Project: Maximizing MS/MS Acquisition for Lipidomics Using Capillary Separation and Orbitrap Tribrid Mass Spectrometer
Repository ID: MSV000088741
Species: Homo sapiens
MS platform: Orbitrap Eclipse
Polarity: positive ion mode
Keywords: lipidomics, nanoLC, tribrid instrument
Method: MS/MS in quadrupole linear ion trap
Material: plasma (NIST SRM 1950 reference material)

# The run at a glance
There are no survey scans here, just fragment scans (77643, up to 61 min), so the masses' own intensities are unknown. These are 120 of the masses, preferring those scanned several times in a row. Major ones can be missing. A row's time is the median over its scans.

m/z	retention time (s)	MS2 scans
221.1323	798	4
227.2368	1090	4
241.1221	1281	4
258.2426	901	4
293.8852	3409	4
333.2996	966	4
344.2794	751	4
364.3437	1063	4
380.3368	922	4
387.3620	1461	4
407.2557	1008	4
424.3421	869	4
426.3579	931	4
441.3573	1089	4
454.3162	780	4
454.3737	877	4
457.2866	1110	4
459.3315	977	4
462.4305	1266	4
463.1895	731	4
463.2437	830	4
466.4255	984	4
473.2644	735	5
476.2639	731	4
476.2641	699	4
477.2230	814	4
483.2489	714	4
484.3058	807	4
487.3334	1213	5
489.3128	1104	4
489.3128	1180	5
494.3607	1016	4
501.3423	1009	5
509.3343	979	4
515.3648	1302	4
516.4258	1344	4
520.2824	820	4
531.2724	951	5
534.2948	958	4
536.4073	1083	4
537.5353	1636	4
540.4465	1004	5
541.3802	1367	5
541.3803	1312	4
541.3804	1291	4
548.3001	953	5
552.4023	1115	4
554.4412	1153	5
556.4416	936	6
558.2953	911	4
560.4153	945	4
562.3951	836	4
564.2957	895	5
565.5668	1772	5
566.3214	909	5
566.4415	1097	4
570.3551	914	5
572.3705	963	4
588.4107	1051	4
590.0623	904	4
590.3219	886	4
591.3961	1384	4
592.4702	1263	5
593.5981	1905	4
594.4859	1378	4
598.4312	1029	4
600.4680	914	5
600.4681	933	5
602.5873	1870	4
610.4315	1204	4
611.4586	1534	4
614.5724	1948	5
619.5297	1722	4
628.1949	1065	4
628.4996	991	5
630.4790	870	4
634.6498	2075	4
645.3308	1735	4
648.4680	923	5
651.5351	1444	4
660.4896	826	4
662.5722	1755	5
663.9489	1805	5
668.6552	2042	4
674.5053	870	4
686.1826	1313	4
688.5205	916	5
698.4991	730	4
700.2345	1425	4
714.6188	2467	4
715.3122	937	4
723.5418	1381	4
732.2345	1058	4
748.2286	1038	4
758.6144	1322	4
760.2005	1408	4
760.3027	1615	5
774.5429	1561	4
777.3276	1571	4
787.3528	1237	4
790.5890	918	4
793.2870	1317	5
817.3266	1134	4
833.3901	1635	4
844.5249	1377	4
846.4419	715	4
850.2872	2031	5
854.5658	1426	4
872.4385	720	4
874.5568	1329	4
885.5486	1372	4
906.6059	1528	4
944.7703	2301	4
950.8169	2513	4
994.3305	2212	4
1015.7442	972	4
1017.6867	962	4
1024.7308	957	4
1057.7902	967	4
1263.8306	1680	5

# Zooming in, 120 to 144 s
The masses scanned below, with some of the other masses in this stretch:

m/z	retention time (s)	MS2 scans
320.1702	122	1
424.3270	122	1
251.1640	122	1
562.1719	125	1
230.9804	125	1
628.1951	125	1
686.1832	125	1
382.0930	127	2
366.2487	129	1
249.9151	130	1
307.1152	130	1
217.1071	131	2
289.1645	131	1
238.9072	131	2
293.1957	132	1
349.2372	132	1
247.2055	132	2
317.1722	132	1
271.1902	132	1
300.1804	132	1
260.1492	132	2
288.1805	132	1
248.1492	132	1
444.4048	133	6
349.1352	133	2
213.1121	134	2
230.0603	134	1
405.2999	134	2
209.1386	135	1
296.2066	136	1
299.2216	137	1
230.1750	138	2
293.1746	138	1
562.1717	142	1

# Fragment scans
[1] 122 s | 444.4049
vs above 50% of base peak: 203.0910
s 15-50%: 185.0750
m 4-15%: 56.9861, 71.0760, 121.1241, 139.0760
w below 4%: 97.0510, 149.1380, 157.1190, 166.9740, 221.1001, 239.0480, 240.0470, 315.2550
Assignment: Composition C26H54NO4+; not identified further. A better scan would help confirm this. Much of the strong signal is not assigned to this ion.

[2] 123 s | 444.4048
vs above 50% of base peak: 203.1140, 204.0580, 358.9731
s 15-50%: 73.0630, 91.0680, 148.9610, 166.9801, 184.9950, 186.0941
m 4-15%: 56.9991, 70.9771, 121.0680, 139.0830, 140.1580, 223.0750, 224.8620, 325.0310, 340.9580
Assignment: Ion formula probably C26H54NO4+. Much of the strong signal is not assigned to this ion.

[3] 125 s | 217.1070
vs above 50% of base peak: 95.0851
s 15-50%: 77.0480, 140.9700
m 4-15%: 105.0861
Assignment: Ion formula probably C10H17O5+.
Peaks:
- m/z 95.0851 C7H11+

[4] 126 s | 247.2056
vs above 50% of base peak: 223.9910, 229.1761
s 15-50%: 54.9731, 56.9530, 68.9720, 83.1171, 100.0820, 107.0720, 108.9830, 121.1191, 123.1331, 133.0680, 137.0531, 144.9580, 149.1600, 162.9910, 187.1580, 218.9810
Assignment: No formula scored well. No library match.

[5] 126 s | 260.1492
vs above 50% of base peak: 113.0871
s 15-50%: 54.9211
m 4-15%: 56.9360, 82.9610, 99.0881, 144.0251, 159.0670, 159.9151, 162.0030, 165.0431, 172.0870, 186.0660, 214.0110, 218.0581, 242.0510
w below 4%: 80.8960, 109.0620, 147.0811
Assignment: Ion formula probably C12H22NO5+. Much of the strong signal is not assigned to this ion.

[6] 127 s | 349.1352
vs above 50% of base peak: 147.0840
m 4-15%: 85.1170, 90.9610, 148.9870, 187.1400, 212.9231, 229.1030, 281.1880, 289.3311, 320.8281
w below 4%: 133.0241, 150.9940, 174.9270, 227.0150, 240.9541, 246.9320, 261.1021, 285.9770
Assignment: Ion formula probably C22H22O2P+. Much of the strong signal is not assigned to this ion.

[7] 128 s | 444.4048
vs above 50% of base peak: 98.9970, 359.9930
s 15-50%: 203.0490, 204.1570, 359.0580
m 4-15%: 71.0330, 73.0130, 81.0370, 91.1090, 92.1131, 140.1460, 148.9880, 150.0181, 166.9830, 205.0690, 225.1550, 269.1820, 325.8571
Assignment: Ion formula probably C26H54NO4+. Much of the strong signal is not assigned to this ion.

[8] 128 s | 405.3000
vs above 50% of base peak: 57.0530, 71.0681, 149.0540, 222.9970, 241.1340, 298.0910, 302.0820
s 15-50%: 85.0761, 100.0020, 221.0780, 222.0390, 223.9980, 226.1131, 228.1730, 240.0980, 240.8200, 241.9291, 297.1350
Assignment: No formula scored well. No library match.

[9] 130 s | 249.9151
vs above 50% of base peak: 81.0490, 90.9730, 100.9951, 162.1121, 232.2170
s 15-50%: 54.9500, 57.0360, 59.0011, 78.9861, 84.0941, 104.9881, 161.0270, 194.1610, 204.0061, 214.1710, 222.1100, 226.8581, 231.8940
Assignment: No formula scored well. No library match.

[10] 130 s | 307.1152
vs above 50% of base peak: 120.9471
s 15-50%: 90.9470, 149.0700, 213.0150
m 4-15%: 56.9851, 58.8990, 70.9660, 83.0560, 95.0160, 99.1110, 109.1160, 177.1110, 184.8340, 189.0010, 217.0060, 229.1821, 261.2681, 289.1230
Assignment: Ion formula probably C14H20NaO6+. This ion alone may not settle the call. Much of the strong signal is not assigned to this ion.

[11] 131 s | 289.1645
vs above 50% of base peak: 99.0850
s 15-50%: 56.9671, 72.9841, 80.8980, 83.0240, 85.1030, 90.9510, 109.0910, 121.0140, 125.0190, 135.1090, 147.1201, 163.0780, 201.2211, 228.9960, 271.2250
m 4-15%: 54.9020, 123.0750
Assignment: No formula scored well. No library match.

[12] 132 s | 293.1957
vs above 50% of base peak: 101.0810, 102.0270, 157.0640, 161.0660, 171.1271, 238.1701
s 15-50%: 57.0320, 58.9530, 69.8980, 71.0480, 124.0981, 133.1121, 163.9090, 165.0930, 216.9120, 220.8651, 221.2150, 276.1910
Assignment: Ion formula probably C14H29O6+. Much of the strong signal is not assigned to this ion.

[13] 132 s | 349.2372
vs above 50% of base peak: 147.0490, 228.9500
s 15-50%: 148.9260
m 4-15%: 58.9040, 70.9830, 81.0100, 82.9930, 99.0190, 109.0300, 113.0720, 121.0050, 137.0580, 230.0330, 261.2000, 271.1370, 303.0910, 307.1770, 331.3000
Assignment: Ion formula probably C21H33O4+. Much of the strong signal is not assigned to this ion.

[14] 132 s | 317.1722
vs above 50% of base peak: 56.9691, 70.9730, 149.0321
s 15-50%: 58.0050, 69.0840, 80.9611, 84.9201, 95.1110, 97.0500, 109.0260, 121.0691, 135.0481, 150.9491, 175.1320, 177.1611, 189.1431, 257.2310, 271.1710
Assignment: Ion formula probably C17H26NaO4+. Much of the strong signal is not assigned to this ion.

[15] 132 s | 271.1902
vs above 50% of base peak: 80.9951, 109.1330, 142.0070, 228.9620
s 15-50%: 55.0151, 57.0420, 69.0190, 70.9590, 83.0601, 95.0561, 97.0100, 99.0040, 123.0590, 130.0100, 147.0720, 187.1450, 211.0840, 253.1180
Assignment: No formula scored well. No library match.

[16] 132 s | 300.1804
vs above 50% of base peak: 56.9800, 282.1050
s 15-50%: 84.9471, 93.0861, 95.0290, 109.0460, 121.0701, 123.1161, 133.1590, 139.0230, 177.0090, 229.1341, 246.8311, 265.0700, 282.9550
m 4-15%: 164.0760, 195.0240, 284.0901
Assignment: Ion formula probably C15H26NO5+.

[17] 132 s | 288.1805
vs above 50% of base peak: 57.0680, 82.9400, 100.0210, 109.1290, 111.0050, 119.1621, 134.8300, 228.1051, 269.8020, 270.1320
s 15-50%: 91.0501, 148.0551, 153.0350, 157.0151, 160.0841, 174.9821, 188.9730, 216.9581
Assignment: Ion formula probably C14H26NO5+. A better scan would help confirm this. Much of the strong signal is not assigned to this ion.

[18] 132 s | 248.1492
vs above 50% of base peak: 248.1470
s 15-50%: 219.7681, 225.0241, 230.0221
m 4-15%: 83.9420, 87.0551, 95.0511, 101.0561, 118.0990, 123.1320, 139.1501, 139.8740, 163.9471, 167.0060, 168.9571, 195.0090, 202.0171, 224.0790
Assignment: No formula scored well. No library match.

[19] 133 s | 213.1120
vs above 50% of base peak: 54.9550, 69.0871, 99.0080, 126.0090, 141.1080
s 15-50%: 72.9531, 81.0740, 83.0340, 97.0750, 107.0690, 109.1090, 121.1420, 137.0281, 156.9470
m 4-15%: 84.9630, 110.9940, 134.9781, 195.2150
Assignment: Ion formula probably C11H17O4+. A better scan would help confirm this. Much of the strong signal is not assigned to this ion.

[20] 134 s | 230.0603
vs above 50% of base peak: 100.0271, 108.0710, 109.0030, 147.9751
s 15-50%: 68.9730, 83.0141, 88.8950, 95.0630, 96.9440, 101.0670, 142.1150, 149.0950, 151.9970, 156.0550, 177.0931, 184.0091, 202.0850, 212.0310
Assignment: No formula scored well. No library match.

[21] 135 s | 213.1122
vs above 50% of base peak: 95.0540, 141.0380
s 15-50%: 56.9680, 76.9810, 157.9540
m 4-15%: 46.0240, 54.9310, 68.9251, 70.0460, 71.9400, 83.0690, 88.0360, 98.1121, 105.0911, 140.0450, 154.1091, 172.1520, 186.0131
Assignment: Ion formula probably C11H17O4+. Much of the strong signal is not assigned to this ion.

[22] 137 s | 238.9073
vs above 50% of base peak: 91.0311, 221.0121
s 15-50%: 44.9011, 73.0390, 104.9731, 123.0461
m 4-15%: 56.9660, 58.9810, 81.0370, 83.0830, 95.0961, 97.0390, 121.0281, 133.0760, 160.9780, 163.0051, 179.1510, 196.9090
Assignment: No formula scored well. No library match.

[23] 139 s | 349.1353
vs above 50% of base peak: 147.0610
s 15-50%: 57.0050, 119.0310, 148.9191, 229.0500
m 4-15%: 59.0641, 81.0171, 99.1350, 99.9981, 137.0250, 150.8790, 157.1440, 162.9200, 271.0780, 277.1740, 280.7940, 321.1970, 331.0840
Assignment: Ion formula probably C22H22O2P+. A better scan would help confirm this. Much of the strong signal is not assigned to this ion.

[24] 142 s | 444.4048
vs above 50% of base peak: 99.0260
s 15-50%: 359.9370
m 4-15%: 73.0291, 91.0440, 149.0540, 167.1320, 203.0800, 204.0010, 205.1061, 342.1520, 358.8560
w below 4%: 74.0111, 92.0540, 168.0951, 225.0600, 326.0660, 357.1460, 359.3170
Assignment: Composition C26H54NO4+; not identified further. A better scan would help confirm this. Much of the strong signal is not assigned to this ion.

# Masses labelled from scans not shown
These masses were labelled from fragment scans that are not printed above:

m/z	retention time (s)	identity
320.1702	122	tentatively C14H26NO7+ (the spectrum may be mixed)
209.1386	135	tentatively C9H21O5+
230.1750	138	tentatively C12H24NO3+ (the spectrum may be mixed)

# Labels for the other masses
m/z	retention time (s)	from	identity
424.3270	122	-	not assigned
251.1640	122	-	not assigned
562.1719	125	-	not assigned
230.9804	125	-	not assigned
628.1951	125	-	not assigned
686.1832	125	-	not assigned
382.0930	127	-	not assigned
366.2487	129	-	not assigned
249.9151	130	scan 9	not assigned
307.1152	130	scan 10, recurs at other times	tentatively C14H20NaO6+ (the spectrum may be mixed) (perhaps background, or a peak's tail)
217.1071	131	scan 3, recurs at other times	tentatively C10H17O5+ (perhaps background, or a peak's tail)
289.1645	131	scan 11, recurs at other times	not assigned (perhaps background, or a peak's tail)
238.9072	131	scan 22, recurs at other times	not assigned (perhaps background, or a peak's tail)
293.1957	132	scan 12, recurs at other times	tentatively C14H29O6+ (the spectrum may be mixed) (perhaps background, or a peak's tail)
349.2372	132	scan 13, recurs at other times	tentatively C21H33O4+ (the spectrum may be mixed) (perhaps background, or a peak's tail)
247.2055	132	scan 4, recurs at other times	not assigned (perhaps background, or a peak's tail)
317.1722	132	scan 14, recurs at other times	tentatively C17H26NaO4+ (the spectrum may be mixed) (perhaps background, or a peak's tail)
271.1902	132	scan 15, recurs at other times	not assigned (perhaps background, or a peak's tail)
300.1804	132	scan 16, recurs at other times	tentatively C15H26NO5+ (perhaps background, or a peak's tail)
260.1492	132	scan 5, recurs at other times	tentatively C12H22NO5+ (the spectrum may be mixed) (perhaps background, or a peak's tail)
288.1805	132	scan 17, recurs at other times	tentatively C14H26NO5+ (the spectrum may be mixed) (perhaps background, or a peak's tail)
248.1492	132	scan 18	not assigned
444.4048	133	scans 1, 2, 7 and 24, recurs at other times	probably C26H54NO4+ (the spectrum may be mixed) (perhaps background, or a peak's tail)
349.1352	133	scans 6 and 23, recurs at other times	tentatively C22H22O2P+ (the spectrum may be mixed) (perhaps background, or a peak's tail)
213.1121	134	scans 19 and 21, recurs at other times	tentatively C11H17O4+ (the spectrum may be mixed) (perhaps background, or a peak's tail)
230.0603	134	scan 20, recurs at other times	not assigned (perhaps background, or a peak's tail)
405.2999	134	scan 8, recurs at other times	not assigned (perhaps background, or a peak's tail)
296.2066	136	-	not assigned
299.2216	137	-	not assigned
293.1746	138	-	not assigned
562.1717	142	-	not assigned